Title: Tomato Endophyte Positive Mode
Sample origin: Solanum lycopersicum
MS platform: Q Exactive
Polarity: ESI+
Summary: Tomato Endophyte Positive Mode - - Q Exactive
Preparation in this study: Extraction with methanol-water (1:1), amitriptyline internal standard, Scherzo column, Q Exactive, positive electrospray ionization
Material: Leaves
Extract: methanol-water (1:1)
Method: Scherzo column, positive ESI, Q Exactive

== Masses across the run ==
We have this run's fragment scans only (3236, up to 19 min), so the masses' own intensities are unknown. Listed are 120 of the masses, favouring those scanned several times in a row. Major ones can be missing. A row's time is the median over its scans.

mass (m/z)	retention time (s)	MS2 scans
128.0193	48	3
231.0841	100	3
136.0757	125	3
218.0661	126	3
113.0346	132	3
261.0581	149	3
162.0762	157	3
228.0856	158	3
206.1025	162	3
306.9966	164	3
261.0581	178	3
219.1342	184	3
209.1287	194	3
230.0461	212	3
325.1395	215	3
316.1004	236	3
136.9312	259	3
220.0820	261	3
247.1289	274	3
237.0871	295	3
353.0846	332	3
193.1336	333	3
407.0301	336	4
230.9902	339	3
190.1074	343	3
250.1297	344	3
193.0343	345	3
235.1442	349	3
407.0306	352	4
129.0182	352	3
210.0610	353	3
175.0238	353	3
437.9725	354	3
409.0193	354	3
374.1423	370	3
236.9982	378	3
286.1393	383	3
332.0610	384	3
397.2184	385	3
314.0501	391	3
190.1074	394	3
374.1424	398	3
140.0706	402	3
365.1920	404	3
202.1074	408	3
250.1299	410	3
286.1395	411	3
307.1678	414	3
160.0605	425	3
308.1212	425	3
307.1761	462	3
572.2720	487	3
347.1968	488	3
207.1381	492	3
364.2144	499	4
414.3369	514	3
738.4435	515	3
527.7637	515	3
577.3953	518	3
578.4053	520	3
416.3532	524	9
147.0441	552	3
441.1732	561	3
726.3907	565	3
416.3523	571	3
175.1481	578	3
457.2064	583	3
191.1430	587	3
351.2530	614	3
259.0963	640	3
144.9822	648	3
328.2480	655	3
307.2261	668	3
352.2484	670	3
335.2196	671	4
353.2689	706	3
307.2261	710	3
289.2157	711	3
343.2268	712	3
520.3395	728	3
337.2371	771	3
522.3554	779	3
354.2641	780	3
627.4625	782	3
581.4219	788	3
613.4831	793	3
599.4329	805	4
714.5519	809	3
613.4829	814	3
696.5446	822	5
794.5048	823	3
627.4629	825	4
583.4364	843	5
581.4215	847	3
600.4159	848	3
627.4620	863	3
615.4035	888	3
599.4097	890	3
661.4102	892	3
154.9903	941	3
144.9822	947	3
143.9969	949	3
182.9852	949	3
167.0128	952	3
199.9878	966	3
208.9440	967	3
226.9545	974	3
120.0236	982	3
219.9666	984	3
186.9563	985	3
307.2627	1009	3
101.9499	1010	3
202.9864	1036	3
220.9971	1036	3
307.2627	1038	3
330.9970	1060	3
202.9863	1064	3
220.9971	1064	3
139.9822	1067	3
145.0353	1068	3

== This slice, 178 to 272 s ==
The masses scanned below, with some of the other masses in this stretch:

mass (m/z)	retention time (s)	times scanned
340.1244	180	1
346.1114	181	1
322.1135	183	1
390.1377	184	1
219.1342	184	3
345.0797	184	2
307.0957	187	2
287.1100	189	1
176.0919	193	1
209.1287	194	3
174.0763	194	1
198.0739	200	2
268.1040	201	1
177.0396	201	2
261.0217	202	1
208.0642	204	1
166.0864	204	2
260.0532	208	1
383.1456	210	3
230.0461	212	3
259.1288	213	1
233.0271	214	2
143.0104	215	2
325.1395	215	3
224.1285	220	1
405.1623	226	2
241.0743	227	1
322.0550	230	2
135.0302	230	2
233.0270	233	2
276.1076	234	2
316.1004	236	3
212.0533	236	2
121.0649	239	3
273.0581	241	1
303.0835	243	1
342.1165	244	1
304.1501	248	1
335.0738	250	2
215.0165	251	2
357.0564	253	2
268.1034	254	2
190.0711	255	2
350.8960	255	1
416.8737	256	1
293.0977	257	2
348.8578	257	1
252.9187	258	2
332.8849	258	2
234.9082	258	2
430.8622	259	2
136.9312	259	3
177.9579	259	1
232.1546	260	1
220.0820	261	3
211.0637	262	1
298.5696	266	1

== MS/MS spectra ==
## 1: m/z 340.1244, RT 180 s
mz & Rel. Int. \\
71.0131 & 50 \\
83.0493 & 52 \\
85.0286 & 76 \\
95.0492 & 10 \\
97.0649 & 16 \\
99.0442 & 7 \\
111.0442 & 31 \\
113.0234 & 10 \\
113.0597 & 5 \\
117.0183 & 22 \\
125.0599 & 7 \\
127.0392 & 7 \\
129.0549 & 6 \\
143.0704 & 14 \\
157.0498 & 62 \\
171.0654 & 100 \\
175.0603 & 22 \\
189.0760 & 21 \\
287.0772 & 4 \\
C12H22NO10+; most likely C12H18O10 as [M+NH4]+. No structure assigned. Estimated probability 0.76.
Peak assignments: 71.0131 C3H3O2+; 83.0493 C5H7O+; 85.0286 C4H5O2+; 95.0492 C6H7O+; 97.0649 C6H9O+; 99.0442 C5H7O2+; 111.0442 C6H7O2+; 113.0234 C5H5O3+; 113.0597 C6H9O2+; 117.0183 C4H5O4+; 125.0599 C7H9O2+; 127.0392 C6H7O3+; 129.0549 C6H9O3+; 143.0704 C7H11O3+; 157.0498 C7H9O4+; 171.0654 C8H11O4+; 175.0603 C7H11O5+; 189.0760 C8H13O5+; 287.0772 C12H15O8+
Candidates for C12H18O10 [M+NH4]+, with the chance of each: Lepidimoic acid, CC1OC(O)C(OC2OC(C(=O)O)=CC(O)C2O)C(O)C1O, p=17%; CC(O)C(O)C(O)C(C=O)OC1OC(C(=O)O)=CC(O)C1O, p=3%; none of these, p=80%

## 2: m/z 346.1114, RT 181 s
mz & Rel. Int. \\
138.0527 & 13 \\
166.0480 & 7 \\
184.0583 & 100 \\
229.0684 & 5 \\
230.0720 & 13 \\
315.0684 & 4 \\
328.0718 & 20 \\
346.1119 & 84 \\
C12H21NNaO9+; most likely C12H21NO9 as [M+Na]+. No structure assigned. Estimated probability 0.93.
Peak assignments: 138.0527 C5H9NNaO2+; 166.0480 C6H9NNaO3+; 184.0583 C6H11NNaO4+; 229.0684 C8H14NaO6+; 315.0684 C11H16NaO9+; 346.1119 C12H21NNaO9+ (precursor)

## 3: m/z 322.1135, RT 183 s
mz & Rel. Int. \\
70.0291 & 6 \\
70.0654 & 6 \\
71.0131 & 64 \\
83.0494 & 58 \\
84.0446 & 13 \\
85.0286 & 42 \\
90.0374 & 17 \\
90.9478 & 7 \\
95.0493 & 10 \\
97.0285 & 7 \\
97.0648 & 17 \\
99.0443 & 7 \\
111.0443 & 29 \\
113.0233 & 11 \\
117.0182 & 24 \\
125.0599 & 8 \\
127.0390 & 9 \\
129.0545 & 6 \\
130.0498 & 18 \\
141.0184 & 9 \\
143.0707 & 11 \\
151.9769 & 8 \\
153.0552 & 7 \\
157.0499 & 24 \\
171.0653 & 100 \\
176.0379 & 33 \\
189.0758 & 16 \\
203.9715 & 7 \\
The ion is C12H20NO9+. Estimated probability 0.97.
Peak assignments: 71.0131 C3H3O2+; 83.0494 C5H7O+; 85.0286 C4H5O2+; 95.0493 C6H7O+; 97.0285 C5H5O2+; 97.0648 C6H9O+; 99.0443 C5H7O2+; 111.0443 C6H7O2+; 113.0233 C5H5O3+; 117.0182 C4H5O4+; 125.0599 C7H9O2+; 127.0390 C6H7O3+; 129.0545 C6H9O3+; 141.0184 C6H5O4+; 143.0707 C7H11O3+; 153.0552 C8H9O3+; 157.0499 C7H9O4+; 171.0653 C8H11O4+; 189.0758 C8H13O5+

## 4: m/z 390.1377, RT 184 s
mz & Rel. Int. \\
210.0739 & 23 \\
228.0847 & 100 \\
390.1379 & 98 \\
C14H25NNaO10+; most likely C14H25NO10 as [M+Na]+. No structure assigned. Estimated probability 0.97.
Peak assignments: 210.0739 C8H13NNaO4+; 228.0847 C8H15NNaO5+; 390.1379 C14H25NNaO10+ (precursor)

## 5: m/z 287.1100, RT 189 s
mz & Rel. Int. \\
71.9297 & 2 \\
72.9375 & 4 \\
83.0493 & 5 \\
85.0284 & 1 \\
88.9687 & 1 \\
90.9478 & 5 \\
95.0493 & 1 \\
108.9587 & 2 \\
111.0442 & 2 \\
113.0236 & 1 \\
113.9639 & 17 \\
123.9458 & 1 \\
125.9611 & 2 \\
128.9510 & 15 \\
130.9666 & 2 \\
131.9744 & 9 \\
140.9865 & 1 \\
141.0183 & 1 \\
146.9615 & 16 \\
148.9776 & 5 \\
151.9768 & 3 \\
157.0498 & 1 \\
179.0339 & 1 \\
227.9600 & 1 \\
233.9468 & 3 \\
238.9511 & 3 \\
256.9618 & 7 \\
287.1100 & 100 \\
Likely iron adduct ion: FeC16H23O+. Estimated probability 0.56.

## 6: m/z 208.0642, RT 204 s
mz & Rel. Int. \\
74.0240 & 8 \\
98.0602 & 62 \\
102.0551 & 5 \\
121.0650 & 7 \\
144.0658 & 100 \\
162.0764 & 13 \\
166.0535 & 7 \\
Tentatively N-Acetylmethionine sulfoxide, CC(=O)NC(CCS(C)=O)C(=O)O (C7H13NO4S, [M+H]+). Estimated probability 0.55. Likely class: Carboxylic acids and derivatives.
Peak assignments: 74.0240 C2H4NO2+; 98.0602 C5H8NO+; 102.0551 C4H8NO2+; 144.0658 C6H10NO3+; 162.0764 C6H12NO4+; 166.0535 C5H12NO3S+
Candidates for C7H13NO4S [M+H]+, with the chance of each: N-Acetylmethionine sulfoxide, CC(=O)NC(CCS(C)=O)C(=O)O, p=55%; none of these, p=45%

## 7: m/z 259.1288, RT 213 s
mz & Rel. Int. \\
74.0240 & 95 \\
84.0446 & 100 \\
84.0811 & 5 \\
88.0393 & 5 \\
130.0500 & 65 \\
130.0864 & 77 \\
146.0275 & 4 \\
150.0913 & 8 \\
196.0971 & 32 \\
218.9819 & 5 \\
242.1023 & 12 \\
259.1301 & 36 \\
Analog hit: Glutamylglycine | NC(CCC(=O)NCC(=O)O)C(=O)O | [M+H]+ | delta +54.0470 | +C4H6. 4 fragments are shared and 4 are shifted. Likely C11H18N2O5, observed as [M+H]+. The formula is firmer than the structure.
Peak assignments: 84.0446 C4H6NO+; 130.0500 C5H8NO3+; 130.0864 C6H12NO2+; 150.0913 C9H12NO+; 196.0971 C10H14NO3+; 242.1023 C11H16NO5+; 259.1301 C11H19N2O5+ (precursor)

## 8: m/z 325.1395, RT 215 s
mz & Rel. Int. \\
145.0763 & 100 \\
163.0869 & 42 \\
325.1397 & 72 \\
C15H21N2O6+; most likely C15H20N2O6 as [M+H]+. No structure assigned. Estimated probability 0.99.
Peak assignments: 145.0763 C9H9N2+; 163.0869 C9H11N2O+; 325.1397 C15H21N2O6+ (precursor)
Candidates for C15H20N2O6 [M+H]+, with the chance of each: Cc1ccc2nc(COC3OC(CO)C(O)C(O)C3O)[nH]c2c1 (in silico), p=14%; none of these, p=86%

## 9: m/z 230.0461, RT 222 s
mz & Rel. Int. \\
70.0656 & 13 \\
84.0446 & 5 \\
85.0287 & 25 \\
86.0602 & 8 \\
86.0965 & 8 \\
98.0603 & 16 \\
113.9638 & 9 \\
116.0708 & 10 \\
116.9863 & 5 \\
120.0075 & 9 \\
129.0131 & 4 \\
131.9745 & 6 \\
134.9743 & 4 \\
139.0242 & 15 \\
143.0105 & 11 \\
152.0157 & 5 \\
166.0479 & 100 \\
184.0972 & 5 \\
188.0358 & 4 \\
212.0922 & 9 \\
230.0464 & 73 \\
C7H13NNaO4S+; most likely C7H13NO4S as [M+Na]+. No structure assigned. Estimated probability 0.91.
Peak assignments: 70.0656 C4H8N+; 84.0446 C4H6NO+; 85.0287 C4H5O2+; 86.0602 C4H8NO+; 86.0965 C5H12N+; 98.0603 C5H8NO+; 113.9638 C3NO2S+; 116.0708 C5H10NO2+; 131.9745 C3H2NO3S+; 134.9743 C3H3O4S+; 152.0157 C7H6NOS+; 166.0479 C6H9NNaO3+; 188.0358 C5H11NNaO3S+; 230.0464 C7H13NNaO4S+ (precursor)
Candidates for C7H13NO4S [M+Na]+, with the chance of each: N-Acetylmethionine sulfoxide, CC(=O)NC(CCS(C)=O)C(=O)O, p=44%; none of these, p=56%

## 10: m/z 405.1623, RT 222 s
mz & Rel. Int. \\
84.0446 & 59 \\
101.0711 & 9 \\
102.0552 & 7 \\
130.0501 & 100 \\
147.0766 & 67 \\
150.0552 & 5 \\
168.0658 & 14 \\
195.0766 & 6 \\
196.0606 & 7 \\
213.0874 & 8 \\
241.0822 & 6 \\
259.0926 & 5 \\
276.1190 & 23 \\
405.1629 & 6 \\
C15H25N4O9+; most likely C15H24N4O9 as [M+H]+. No structure assigned. Estimated probability 0.99.
Peak assignments: 84.0446 C4H6NO+; 101.0711 C4H9N2O+; 102.0552 C4H8NO2+; 130.0501 C5H8NO3+; 147.0766 C5H11N2O3+; 150.0552 C8H8NO2+; 168.0658 C8H10NO3+; 195.0766 C9H11N2O3+; 196.0606 C9H10NO4+; 213.0874 C9H13N2O4+; 241.0822 C10H13N2O5+; 259.0926 C10H15N2O6+; 276.1190 C10H18N3O6+; 405.1629 C15H25N4O9+ (precursor)
Candidates for C15H24N4O9 [M+H]+, with the chance of each: NC(=O)CCC(NC(=O)CCC(NC(=O)CCC(N)C(=O)O)C(=O)O)C(=O)O, p=44%; none of these, p=56%

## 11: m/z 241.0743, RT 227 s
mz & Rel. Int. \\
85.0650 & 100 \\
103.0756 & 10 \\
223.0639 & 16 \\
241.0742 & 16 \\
C8H17O6S+; most likely C8H16O6S as [M+H]+. No structure assigned. Estimated probability 0.96.
Peak assignments: 85.0650 C5H9O+; 103.0756 C5H11O2+; 223.0639 C8H15O5S+; 241.0742 C8H17O6S+ (precursor)

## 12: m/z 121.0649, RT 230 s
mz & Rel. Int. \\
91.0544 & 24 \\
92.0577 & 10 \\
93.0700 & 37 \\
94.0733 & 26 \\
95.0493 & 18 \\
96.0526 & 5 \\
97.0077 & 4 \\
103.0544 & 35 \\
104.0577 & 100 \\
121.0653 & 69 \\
The ion is C8H9O+.

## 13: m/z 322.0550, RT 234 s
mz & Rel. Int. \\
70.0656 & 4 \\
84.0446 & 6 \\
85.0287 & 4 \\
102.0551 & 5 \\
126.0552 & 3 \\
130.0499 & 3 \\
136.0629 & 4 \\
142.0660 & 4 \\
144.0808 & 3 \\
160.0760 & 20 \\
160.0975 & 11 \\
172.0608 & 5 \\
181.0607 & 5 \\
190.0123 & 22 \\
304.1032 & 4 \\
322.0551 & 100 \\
Neutral losses: C5H8O4 to 190.0123. Small ions: 142.0660 C10H8N+, 130.0499 C5H8NO3+, 126.0552 C6H8NO2+, 102.0551 C4H8NO2+, 85.0287 C4H5O2+, 84.0446 C4H6NO+, 70.0656 C4H8N+.

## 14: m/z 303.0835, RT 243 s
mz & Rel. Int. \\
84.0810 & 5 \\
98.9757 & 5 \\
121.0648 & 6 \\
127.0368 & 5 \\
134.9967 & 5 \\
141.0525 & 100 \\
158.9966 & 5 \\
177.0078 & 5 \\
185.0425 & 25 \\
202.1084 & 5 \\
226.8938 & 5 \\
Small ions: 121.0648 C8H9O+, 84.0810 C5H10N+.

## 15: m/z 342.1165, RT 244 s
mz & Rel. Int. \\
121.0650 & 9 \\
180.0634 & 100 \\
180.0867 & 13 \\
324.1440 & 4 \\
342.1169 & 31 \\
Tentative composition C13H21NNaO8+. Estimated probability 0.57.
Peak assignments: 121.0650 C8H9O+; 180.0634 C7H11NNaO3+; 180.0867 C6H14NO5+; 342.1169 C13H21NNaO8+ (precursor)

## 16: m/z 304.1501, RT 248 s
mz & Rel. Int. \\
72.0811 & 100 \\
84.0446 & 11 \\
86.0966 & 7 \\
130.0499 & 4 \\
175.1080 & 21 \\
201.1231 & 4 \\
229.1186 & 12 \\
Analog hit: Ophthalmic acid | CCC(N)C(=O)N(CC(=O)O)C(=O)CCC(N)C(=O)O | [M+H]+ | delta +14.0157 | +CH2. 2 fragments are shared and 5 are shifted. Likely C12H21N3O6, observed as [M+H]+. The formula is firmer than the structure.
Peak assignments: 72.0811 C4H10N+; 84.0446 C4H6NO+; 130.0499 C5H8NO3+; 175.1080 C7H15N2O3+; 229.1186 C10H17N2O4+

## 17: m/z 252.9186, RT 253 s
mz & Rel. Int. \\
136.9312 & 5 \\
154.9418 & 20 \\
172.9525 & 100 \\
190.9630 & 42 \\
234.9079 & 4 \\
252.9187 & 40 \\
Likely inorganic or metal-containing ion. Estimated probability 0.80.

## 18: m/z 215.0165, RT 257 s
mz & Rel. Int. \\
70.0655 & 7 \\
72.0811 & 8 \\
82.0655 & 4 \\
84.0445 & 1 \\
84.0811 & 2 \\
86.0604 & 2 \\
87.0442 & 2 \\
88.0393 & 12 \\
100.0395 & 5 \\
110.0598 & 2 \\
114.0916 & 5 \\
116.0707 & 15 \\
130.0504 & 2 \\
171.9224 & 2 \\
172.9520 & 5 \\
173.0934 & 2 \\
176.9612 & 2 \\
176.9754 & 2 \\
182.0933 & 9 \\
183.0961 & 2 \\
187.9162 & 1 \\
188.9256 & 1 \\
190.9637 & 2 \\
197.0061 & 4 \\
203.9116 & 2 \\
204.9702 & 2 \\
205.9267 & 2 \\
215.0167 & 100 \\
Likely inorganic or metal-containing ion. This scan alone may not settle the call. Estimated probability 0.78.

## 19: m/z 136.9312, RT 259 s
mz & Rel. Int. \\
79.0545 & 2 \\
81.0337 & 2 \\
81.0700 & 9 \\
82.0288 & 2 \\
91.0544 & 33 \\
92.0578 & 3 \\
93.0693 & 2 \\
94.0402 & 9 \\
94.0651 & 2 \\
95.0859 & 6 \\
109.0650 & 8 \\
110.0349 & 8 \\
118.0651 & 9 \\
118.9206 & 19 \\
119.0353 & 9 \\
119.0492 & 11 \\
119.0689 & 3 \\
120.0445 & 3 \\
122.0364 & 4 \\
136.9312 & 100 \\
Neutral losses: H2O to 118.9206.

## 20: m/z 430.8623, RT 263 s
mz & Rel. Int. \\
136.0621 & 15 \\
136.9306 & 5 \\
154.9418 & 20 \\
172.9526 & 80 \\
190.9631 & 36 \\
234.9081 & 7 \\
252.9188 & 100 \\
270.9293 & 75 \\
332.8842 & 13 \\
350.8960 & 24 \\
Likely inorganic or metal-containing ion. Estimated probability 0.80.

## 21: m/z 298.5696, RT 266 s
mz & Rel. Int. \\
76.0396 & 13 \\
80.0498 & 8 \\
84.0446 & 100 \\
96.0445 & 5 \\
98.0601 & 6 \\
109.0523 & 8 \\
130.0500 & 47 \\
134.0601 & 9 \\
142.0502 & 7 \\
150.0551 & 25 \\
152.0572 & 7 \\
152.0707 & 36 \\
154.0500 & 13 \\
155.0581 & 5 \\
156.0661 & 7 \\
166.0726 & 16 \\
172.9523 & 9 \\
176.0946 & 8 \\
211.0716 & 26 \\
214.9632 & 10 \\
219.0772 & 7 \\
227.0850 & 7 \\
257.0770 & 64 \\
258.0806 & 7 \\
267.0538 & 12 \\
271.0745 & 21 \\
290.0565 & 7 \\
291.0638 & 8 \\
Small ions: 98.0601 C5H8NO+, 96.0445 C5H6NO+, 84.0446 C4H6NO+, 80.0498 C5H6N+, 76.0396 C2H6NO2+.

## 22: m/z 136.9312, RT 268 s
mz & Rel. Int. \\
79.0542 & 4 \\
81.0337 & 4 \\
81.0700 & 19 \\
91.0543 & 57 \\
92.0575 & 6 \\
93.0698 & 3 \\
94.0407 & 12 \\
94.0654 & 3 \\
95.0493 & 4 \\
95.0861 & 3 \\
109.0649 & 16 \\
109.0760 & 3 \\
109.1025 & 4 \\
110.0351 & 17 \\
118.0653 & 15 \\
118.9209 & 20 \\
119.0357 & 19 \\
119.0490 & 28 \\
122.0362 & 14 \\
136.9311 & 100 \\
Neutral losses: H2O to 118.9209.

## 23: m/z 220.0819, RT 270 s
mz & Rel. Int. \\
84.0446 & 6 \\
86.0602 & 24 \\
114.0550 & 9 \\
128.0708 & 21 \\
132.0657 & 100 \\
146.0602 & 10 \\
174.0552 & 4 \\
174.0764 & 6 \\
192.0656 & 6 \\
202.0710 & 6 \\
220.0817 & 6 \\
Likely 2-(1-carboxyethylamino)pentanedioic acid, CC(NC(CCC(=O)O)C(=O)O)C(=O)O (C8H13NO6, [M+H]+). Estimated probability 0.75. Likely class: Carboxylic acids and derivatives.
Peak assignments: 84.0446 C4H6NO+; 86.0602 C4H8NO+; 114.0550 C5H8NO2+; 128.0708 C6H10NO2+; 132.0657 C5H10NO3+; 174.0764 C7H12NO4+; 202.0710 C8H12NO5+; 220.0817 C8H14NO6+ (precursor)
Candidates for C8H13NO6 [M+H]+, with the chance of each: 2-(1-carboxyethylamino)pentanedioic acid, CC(NC(CCC(=O)O)C(=O)O)C(=O)O, p=75%; 2-(1-carboxypropan-2-ylamino)butanedioic acid, CC(CC(=O)O)NC(CC(=O)O)C(=O)O, p=4%; none of these, p=21%

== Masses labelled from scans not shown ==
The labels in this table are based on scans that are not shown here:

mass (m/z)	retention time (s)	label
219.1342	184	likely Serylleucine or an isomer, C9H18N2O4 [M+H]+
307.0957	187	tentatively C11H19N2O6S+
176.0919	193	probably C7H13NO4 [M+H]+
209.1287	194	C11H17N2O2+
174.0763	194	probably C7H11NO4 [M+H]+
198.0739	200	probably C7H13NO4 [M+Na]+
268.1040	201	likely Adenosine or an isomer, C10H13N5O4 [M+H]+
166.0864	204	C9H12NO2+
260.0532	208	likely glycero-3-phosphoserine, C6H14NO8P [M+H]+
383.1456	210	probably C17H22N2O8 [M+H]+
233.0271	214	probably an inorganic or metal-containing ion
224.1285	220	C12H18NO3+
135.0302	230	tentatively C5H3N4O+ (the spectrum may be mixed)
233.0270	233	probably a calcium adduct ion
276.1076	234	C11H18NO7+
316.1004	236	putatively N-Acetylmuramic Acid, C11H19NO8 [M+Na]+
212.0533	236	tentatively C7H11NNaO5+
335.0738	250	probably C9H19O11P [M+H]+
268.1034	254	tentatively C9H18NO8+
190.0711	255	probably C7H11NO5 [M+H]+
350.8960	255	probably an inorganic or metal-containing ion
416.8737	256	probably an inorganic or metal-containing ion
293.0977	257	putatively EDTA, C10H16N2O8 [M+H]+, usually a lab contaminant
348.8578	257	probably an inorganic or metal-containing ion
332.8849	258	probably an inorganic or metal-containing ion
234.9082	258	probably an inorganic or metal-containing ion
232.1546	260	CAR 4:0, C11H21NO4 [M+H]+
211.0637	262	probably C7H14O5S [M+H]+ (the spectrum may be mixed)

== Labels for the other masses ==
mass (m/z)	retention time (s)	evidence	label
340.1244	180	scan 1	probably C12H18O10 [M+NH4]+
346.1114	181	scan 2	probably C12H21NO9 [M+Na]+
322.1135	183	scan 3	C12H20NO9+
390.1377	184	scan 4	probably C14H25NO10 [M+Na]+
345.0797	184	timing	probably [M+Na]+ of the molecule that gives 340.1244 (C12H18O10)
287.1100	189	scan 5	probably an iron adduct ion
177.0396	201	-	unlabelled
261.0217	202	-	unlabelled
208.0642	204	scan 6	tentatively N-Acetylmethionine sulfoxide, C7H13NO4S [M+H]+
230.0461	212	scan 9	probably C7H13NO4S [M+Na]+
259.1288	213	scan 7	probably C11H18N2O5 [M+H]+
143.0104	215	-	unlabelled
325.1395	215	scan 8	probably C15H20N2O6 [M+H]+
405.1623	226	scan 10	probably C15H24N4O9 [M+H]+
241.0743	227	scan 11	probably C8H16O6S [M+H]+
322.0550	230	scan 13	unlabelled
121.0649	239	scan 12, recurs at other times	probably C8H9O+ (perhaps background, or a peak's tail)
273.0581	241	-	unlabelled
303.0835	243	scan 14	unlabelled
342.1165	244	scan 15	tentatively C13H21NNaO8+
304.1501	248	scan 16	probably C12H21N3O6 [M+H]+
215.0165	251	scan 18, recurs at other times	probably an inorganic or metal-containing ion (perhaps background, or a peak's tail)
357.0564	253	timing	probably [M+Na]+ of the molecule that gives 335.0738 (C9H19O11P)
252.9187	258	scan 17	probably an inorganic or metal-containing ion
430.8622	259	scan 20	probably an inorganic or metal-containing ion
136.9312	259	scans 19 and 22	unlabelled
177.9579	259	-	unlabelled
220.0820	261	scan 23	likely 2-(1-carboxyethylamino)pentanedioic acid, C8H13NO6 [M+H]+
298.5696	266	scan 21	unlabelled

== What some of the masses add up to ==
- At 180 s, 2 masses probably come from one molecule, C12H18O10: 340.1244 [M+NH4]+ and 345.0797 [M+Na]+.
- At 250 s, 2 masses probably come from one molecule, C9H19O11P: 335.0738 [M+H]+ and 357.0564 [M+Na]+.